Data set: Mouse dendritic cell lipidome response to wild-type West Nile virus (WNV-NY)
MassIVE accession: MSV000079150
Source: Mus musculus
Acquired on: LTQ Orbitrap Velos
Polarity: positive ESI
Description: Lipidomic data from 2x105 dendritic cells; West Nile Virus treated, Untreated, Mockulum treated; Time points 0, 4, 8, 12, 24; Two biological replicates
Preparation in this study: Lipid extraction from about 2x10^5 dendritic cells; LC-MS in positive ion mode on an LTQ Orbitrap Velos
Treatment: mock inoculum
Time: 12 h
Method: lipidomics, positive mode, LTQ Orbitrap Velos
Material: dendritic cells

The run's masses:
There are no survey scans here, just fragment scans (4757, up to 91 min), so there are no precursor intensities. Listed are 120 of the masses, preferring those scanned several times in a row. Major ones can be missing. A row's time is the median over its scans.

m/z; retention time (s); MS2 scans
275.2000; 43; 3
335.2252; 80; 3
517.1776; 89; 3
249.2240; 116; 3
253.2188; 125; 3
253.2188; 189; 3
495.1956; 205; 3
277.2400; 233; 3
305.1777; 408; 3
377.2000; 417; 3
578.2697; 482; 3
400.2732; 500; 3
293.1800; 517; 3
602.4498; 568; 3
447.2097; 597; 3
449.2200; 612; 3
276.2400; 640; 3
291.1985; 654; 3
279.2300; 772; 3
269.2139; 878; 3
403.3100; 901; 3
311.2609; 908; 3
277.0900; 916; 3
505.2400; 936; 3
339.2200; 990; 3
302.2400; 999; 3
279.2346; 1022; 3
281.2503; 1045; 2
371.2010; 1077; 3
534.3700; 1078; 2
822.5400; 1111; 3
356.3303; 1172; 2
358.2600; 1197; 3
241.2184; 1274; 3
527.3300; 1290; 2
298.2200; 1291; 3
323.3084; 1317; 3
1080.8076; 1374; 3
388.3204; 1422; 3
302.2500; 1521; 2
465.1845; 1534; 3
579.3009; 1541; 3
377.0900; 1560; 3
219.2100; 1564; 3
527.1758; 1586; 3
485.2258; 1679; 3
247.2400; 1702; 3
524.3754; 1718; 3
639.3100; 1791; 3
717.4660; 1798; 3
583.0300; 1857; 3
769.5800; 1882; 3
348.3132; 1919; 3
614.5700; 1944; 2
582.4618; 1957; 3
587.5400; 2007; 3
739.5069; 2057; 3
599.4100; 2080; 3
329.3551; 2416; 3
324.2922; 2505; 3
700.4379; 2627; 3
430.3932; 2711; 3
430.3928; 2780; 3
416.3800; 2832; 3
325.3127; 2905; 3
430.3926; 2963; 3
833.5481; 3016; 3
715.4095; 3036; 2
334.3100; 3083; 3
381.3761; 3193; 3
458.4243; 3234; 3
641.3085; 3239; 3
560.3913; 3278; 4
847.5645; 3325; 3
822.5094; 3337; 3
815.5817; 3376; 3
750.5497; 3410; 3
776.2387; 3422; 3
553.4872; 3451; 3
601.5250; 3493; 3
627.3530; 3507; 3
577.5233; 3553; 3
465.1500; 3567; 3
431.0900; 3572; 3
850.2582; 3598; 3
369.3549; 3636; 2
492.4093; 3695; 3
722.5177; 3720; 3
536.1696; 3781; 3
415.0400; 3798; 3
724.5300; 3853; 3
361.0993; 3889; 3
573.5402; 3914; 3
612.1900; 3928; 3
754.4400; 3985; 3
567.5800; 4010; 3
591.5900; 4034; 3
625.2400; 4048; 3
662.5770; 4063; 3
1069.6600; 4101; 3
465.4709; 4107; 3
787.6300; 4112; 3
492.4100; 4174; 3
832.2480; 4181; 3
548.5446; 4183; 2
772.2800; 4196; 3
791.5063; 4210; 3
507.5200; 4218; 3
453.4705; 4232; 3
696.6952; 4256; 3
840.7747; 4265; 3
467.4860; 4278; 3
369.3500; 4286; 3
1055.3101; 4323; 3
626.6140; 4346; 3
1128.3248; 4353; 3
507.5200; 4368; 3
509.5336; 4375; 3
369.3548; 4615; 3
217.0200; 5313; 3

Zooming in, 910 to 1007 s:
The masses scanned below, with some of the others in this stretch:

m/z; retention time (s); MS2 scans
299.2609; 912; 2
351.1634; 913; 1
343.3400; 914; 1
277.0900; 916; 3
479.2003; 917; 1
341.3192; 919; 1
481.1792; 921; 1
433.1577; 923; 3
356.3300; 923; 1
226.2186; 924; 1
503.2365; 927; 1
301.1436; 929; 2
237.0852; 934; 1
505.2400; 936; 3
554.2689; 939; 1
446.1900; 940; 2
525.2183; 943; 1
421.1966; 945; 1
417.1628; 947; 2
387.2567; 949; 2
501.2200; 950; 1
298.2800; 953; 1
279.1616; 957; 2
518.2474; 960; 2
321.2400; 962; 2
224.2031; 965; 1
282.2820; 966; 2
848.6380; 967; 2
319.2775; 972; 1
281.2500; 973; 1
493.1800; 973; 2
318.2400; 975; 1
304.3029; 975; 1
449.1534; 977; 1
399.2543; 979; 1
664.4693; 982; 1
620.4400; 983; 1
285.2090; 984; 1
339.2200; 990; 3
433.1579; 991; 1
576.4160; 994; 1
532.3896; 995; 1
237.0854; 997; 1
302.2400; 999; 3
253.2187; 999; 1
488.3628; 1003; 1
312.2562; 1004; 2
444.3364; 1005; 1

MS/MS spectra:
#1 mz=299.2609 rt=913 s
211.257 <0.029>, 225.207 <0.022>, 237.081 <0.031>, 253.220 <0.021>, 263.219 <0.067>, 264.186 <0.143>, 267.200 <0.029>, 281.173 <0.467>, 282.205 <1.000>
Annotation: Tentative composition C18H35O3+. A better scan would help confirm this. Some main peaks are unassigned, so the spectrum may be mixed.

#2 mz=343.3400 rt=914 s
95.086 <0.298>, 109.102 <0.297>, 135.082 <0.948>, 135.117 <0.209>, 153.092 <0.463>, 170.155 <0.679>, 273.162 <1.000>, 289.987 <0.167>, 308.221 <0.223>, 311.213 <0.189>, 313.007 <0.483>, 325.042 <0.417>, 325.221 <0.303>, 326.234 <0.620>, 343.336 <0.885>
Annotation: Low-mass fragments fit 135.082 C9H11O+, 109.102 C8H13+, 95.086 C7H11+.

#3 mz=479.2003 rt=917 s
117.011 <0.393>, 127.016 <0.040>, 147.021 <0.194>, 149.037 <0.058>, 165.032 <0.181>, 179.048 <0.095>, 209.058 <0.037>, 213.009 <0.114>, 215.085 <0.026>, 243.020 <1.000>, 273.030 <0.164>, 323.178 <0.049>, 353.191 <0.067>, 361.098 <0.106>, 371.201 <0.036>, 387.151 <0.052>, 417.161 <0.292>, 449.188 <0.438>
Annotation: Tentative composition C21H37O8P2+.
Peak assignments:
  m/z 147.021 C5H8O3P+
  m/z 149.037 C5H10O3P+
  m/z 165.032 C5H10O4P+
  m/z 179.048 C6H12O4P+
  m/z 213.009 C5H11O5P2+
  m/z 243.020 C6H13O6P2+
  m/z 273.030 C7H15O7P2+
  m/z 353.191 C19H30O4P+ (C2H7O4P lost)
  m/z 361.098 C15H23O6P2+ (C6H14O2 lost)
  m/z 387.151 C18H29O5P2+ (C3H8O3 lost)
  m/z 417.161 C19H31O6P2+ (C2H6O2 lost)
  m/z 449.188 C20H35O7P2+ (CH2O lost)

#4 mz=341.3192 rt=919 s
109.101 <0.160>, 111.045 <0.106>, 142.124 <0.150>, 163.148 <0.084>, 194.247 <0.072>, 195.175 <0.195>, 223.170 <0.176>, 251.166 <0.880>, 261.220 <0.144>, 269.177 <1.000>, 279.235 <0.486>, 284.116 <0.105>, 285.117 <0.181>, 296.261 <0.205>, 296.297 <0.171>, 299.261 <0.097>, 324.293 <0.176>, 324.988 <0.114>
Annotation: Tentative composition C20H41N2O2+.

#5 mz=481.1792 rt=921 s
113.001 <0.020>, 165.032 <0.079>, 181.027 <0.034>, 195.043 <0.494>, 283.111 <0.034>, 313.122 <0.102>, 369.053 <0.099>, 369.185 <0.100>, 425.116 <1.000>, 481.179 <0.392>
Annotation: Losses from the precursor: C4H8 to 425.116. Ranked ion formulas (unconfirmed): C20H35O9P2+, score 0.44; C25H31NaO6P+, score 0.21.

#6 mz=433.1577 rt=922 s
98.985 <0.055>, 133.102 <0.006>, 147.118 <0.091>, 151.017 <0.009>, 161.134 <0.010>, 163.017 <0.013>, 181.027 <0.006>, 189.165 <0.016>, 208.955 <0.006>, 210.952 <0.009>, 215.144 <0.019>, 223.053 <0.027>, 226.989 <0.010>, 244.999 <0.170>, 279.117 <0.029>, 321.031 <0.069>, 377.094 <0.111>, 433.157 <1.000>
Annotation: Losses from the precursor: C4H8 to 377.094. Low-mass fragments fit 161.134 C12H17+, 147.118 C11H15+. Ranked ion formulas (unconfirmed): C19H31O7P2+, score 0.46; C24H27NaO4P+, score 0.15.

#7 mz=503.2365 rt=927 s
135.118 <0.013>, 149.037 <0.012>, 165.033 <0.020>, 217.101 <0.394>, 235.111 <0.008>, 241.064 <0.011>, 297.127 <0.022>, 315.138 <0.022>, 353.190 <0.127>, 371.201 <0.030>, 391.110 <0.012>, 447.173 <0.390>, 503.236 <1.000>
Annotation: Losses from the precursor: C4H8 to 447.173. Ranked ion formulas (unconfirmed): C24H41O7P2+, score 0.83. If right, neutral C24H40O7P2, [M+H]+. Assuming C24H41O7P2+: fragments: 447.173 C20H33O7P2+, 353.190 C19H30O4P+, 297.127 C15H22O4P+, 217.101 C10H18O3P+, 165.033 C5H10O4P+.

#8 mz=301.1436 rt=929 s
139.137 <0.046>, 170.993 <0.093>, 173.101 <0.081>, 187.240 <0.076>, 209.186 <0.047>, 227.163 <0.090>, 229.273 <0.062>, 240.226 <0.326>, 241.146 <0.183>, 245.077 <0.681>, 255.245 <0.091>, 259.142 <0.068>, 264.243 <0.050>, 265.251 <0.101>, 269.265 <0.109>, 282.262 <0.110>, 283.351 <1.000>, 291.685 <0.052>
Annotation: Tentative composition C16H22NaO4+.

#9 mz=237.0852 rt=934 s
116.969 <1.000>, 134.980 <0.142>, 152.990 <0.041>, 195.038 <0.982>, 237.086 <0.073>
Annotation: Reads as calcium adduct ion (CaC8H21O3S+).

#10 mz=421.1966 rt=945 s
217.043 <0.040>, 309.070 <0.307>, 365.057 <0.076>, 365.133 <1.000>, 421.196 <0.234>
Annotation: Losses from the precursor: C4H8 to 365.133. Ranked ion formulas (unconfirmed): C27H30ClO2+, score 0.20; C26H30O3P+, score 0.10.

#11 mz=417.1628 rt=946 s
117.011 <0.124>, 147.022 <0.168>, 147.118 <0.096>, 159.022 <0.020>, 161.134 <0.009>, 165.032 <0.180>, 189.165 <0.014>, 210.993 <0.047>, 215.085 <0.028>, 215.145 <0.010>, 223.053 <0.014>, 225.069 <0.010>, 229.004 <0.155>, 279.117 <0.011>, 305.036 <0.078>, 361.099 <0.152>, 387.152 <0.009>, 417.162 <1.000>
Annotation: Tentative composition C19H31O6P2+.
Peak assignments:
  m/z 147.022 C5H8O3P+
  m/z 147.118 C11H15+
  m/z 159.022 C6H8O3P+
  m/z 161.134 C12H17+
  m/z 189.165 C14H21+
  m/z 210.993 C5H9O5P2+
  m/z 215.085 C10H16O3P+
  m/z 215.145 C15H19O+
  m/z 223.053 C11H12O3P+ (C8H19O3P lost)
  m/z 225.069 C11H14O3P+ (C8H17O3P lost)
  m/z 229.004 C5H11O6P2+ (C14H20 lost)
  m/z 279.117 C15H20O3P+ (C4H11O3P lost)
  m/z 305.036 C11H15O6P2+ (C8H16 lost)
  m/z 361.099 C15H23O6P2+ (C4H8 lost)
  m/z 387.152 C18H29O5P2+ (CH2O lost)
  m/z 417.162 C19H31O6P2+ precursor

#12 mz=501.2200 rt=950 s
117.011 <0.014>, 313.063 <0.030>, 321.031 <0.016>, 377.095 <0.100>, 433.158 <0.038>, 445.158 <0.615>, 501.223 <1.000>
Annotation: Losses from the precursor: C4H8 to 445.158. Ranked ion formulas (unconfirmed): C24H39O7P2+, score 0.19.

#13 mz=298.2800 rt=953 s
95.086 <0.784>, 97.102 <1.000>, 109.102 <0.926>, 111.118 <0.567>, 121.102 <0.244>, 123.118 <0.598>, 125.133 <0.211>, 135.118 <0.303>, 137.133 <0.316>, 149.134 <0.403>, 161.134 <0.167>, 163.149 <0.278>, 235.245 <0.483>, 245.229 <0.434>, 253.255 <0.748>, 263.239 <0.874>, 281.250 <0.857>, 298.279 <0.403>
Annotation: Low-mass fragments fit 97.102 C7H13+, 95.086 C7H11+.

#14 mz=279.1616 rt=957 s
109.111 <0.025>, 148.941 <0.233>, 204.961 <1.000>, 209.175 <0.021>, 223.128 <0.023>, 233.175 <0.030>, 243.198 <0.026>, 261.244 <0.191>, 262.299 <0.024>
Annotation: Ion formula C16H23O4+; adduct and structure open. A better scan would help confirm this. Some main peaks are unassigned, so the spectrum may be mixed.

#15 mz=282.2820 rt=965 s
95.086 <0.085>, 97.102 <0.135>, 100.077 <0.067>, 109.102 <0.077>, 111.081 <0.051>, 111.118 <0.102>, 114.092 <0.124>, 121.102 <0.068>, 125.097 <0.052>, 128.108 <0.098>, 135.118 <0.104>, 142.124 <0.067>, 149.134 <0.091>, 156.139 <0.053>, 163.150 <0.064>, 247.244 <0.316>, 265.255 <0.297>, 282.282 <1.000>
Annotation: A weak lead: FA 18:1 amide, C18H35NO, [M+H]+.
Peak assignments:
  m/z 95.086 C7H11+ (C11H25NO lost)
  m/z 97.102 C7H13+ (C11H23NO lost)
  m/z 100.077 C5H10NO+ (C13H26 lost)
  m/z 109.102 C8H13+ (C10H23NO lost)
  m/z 111.081 C7H11O+ (C11H25N lost)
  m/z 111.118 C8H15+ (C10H21NO lost)
  m/z 114.092 C6H12NO+ (C12H24 lost)
  m/z 121.102 C9H13+
  m/z 125.097 C8H13O+ (C10H23N lost)
  m/z 128.108 C7H14NO+ (C11H22 lost)
  m/z 135.118 C10H15+
  m/z 142.124 C8H16NO+ (C10H20 lost)
  m/z 149.134 C11H17+
  m/z 156.139 C9H18NO+ (C9H18 lost)
  m/z 247.244 C18H31+ (H2O + NH3 lost)
  m/z 265.255 C18H33O+ (NH3 lost)
  m/z 282.282 C18H36NO+ precursor

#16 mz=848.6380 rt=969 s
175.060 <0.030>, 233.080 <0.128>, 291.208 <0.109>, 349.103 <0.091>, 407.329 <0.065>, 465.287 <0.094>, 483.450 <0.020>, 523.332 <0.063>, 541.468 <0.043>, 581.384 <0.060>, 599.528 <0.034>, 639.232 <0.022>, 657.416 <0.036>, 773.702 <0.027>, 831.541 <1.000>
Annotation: Ion formula C42H90NO15+; adduct and structure open. A better scan would help confirm this. Some main peaks are unassigned, so the spectrum may be mixed.

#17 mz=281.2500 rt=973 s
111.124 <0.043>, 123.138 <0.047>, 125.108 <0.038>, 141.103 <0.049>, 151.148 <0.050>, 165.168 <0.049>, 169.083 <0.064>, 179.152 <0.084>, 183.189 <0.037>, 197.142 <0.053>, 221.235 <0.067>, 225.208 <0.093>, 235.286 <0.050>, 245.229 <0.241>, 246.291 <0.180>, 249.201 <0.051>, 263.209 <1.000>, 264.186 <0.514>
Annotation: Tentative composition C18H33O2+. Some main peaks are unassigned, so the spectrum may be mixed.

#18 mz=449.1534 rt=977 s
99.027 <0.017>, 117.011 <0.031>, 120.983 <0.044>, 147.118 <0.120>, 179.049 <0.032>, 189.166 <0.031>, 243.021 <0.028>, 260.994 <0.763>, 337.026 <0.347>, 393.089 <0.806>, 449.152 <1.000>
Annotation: Losses from the precursor: C4H8 to 393.089. Low-mass fragments fit 147.118 C11H15+.

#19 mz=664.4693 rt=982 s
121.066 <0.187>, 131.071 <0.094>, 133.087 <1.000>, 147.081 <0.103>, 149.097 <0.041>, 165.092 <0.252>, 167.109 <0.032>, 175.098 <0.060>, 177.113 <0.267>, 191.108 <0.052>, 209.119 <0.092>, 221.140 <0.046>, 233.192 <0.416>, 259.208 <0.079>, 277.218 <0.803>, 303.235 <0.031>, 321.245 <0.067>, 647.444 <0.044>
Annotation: Tentatively Oxtoxynol-10, CC(C)(C)CC(C)(C)c1ccc(OCCOCCOCCOCCOCCOCCOCCOCCOCCOCCO)cc1 or a related isomer (C34H62O11, [M+NH4]+). Likely class: Benzene and substituted derivatives.
Peak assignments:
  m/z 121.066 C8H9O+
  m/z 131.071 C6H11O3+
  m/z 133.087 C6H13O3+
  m/z 147.081 C10H11O+
  m/z 149.097 C10H13O+
  m/z 165.092 C10H13O2+
  m/z 175.098 C8H15O4+
  m/z 177.113 C8H17O4+
  m/z 191.108 C12H15O2+
  m/z 209.119 C12H17O3+
  m/z 221.140 C10H21O5+
  m/z 233.192 C16H25O+
  m/z 259.208 C18H27O+
  m/z 277.218 C18H29O2+
  m/z 321.245 C20H33O3+
  m/z 647.444 C34H63O11+ (NH3 lost)
Candidates for C34H62O11 [M+NH4]+, with the chance of each:
  Oxtoxynol-10, CC(C)(C)CC(C)(C)c1ccc(OCCOCCOCCOCCOCCOCCOCCOCCOCCOCCO)cc1 33%
  CCCCCCCCc1ccc(OCCOCCOCCOCCOCCOCCOCCOCCOCCOCCO)cc1 9%
  CCCCCC(C)(C)c1ccc(OCCOCCOCCOCCOCCOCCOCCOCCOCCOCCO)cc1 3%
  something else 55%

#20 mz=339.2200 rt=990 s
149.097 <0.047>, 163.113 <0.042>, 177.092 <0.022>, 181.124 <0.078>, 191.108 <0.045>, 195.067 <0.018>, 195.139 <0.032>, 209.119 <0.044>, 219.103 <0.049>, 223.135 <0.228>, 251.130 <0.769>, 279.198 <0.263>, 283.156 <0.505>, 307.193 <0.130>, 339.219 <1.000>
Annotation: C19H31O5+; most likely C19H30O5 as [M+H]+. No structure assigned.
Peak assignments:
  m/z 149.097 C10H13O+ (C9H18O4 lost)
  m/z 163.113 C11H15O+ (C8H16O4 lost)
  m/z 181.124 C11H17O2+ (C8H14O3 lost)
  m/z 191.108 C12H15O2+ (C7H16O3 lost)
  m/z 195.139 C12H19O2+ (C7H12O3 lost)
  m/z 209.119 C12H17O3+ (C7H14O2 lost)
  m/z 223.135 C13H19O3+ (C6H12O2 lost)
  m/z 251.130 C14H19O4+ (C5H12O lost)
  m/z 279.198 C17H27O3+ (C2H4O2 lost)
  m/z 283.156 C15H23O5+ (C4H8 lost)
  m/z 307.193 C18H27O4+ (CH4O lost)
  m/z 339.219 C19H31O5+ precursor

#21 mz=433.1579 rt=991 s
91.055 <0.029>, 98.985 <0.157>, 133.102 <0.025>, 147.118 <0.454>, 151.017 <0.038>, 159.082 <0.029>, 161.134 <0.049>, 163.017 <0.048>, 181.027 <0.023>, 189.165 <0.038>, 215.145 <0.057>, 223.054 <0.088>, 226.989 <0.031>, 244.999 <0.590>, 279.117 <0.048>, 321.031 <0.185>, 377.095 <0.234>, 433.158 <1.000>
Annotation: Losses from the precursor: C4H8 to 377.095. Low-mass fragments fit 161.134 C12H17+, 147.118 C11H15+. Ranked ion formulas (unconfirmed): C19H31O7P2+, score 0.27.

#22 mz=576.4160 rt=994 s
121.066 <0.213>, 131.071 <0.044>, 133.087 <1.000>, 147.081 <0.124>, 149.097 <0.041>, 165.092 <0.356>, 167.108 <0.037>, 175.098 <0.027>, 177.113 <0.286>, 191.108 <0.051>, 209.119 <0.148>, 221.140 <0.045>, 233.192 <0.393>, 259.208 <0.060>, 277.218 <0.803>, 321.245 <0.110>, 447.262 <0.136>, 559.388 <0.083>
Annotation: [M+NH4]+ of C30H54O9; best candidate, uncertain: Anapoe-X-114, CC(C)(C)CC(C)(C)c1ccc(OCCOCCOCCOCCOCCOCCOCCOCCO)cc1. Likely class: Benzene and substituted derivatives.
Peak assignments:
  m/z 121.066 C8H9O+
  m/z 131.071 C6H11O3+
  m/z 133.087 C6H13O3+
  m/z 147.081 C10H11O+
  m/z 149.097 C10H13O+
  m/z 165.092 C10H13O2+
  m/z 177.113 C8H17O4+
  m/z 191.108 C12H15O2+
  m/z 209.119 C12H17O3+
  m/z 221.140 C10H21O5+
  m/z 233.192 C16H25O+
  m/z 259.208 C18H27O+
  m/z 277.218 C18H29O2+
  m/z 447.262 C22H39O9+ (C8H19N lost)
  m/z 559.388 C30H55O9+ (NH3 lost)
Candidates for C30H54O9 [M+NH4]+, with the chance of each:
  Anapoe-X-114, CC(C)(C)CC(C)(C)c1ccc(OCCOCCOCCOCCOCCOCCOCCOCCO)cc1 61%
  something else 39%

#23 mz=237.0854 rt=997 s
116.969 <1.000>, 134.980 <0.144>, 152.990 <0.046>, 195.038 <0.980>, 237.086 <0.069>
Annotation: Reads as calcium adduct ion (CaC8H21O3S+).

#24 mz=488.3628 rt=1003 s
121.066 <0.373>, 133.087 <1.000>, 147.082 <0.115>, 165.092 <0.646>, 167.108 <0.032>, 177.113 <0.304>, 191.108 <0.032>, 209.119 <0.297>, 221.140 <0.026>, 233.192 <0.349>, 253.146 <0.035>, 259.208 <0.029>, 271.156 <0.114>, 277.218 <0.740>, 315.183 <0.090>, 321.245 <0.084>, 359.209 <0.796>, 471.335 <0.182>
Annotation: Tentatively CC(C)(C)CC(C)(C)c1ccc(OCCOCCOCCOCCOCCOCCO)cc1 or a related isomer (C26H46O7, [M+NH4]+). Likely class: Benzene and substituted derivatives.
Peak assignments:
  m/z 121.066 C8H9O+
  m/z 147.082 C10H11O+
  m/z 165.092 C10H13O2+
  m/z 209.119 C12H17O3+
  m/z 233.192 C16H25O+
  m/z 271.156 C14H23O5+
  m/z 315.183 C16H27O6+ (C10H23NO lost)
  m/z 359.209 C18H31O7+ (C8H19N lost)
  m/z 471.335 C26H47O7+ (NH3 lost)
Candidates for C26H46O7 [M+NH4]+, with the chance of each:
  CC(C)(C)CC(C)(C)c1ccc(OCCOCCOCCOCCOCCOCCO)cc1 46%
  something else 54%

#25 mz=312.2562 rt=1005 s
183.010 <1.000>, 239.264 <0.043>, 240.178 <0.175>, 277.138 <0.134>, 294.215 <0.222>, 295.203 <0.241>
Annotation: Ion formula C18H34NO3+; adduct and structure open. A better scan would help confirm this. Some main peaks are unassigned, so the spectrum may be mixed.

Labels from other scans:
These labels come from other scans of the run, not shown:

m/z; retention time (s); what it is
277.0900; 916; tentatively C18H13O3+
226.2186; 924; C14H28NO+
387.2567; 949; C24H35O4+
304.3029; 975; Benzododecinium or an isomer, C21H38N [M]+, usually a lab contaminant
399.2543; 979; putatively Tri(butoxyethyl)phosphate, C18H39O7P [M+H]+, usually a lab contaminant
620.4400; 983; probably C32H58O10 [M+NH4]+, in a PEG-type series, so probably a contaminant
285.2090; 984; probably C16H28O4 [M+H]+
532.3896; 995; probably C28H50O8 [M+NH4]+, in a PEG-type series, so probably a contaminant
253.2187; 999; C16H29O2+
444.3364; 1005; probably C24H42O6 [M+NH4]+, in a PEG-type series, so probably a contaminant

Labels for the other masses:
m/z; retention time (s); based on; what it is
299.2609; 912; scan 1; tentatively C18H35O3+ (the spectrum may be mixed)
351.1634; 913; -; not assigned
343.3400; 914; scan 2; not assigned
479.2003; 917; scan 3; tentatively C21H37O8P2+
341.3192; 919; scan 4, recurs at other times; tentatively C20H41N2O2+ (perhaps background, or a peak's tail)
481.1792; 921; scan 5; not assigned
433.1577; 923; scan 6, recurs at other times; not assigned (perhaps background, or a peak's tail)
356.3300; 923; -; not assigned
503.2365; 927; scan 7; not assigned
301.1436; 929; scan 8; tentatively C16H22NaO4+
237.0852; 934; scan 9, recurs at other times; probably a calcium adduct ion (perhaps background, or a peak's tail)
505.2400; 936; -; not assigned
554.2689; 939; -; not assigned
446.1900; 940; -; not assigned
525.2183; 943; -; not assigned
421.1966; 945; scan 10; not assigned
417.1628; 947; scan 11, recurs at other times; tentatively C19H31O6P2+ (perhaps background, or a peak's tail)
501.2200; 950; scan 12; not assigned
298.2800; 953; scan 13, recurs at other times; not assigned (perhaps background, or a peak's tail)
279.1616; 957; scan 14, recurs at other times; probably C16H23O4+ (the spectrum may be mixed) (perhaps background, or a peak's tail)
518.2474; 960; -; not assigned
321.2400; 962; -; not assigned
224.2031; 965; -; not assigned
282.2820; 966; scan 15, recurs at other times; tentatively FA 18:1 amide, C18H35NO [M+H]+, usually a lab contaminant (perhaps background, or a peak's tail)
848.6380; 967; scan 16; probably C42H90NO15+ (the spectrum may be mixed)
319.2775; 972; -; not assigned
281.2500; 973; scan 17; tentatively C18H33O2+ (the spectrum may be mixed)
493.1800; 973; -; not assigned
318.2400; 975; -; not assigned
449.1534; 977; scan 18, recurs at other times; not assigned (perhaps background, or a peak's tail)
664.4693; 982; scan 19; tentatively Oxtoxynol-10 or an isomer, C34H62O11 [M+NH4]+, usually a lab contaminant
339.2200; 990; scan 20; probably C19H30O5 [M+H]+
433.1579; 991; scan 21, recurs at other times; not assigned (perhaps background, or a peak's tail)
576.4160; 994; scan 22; tentatively Anapoe-X-114, C30H54O9 [M+NH4]+, usually a lab contaminant
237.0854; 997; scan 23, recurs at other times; probably a calcium adduct ion (perhaps background, or a peak's tail)
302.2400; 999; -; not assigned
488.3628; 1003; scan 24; tentatively CC(C)(C)CC(C)(C)c1ccc(OCCOCCOCCOCCOCCOCCO)cc1 or an isomer, C26H46O7 [M+NH4]+, usually a lab contaminant
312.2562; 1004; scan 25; probably C18H34NO3+ (the spectrum may be mixed)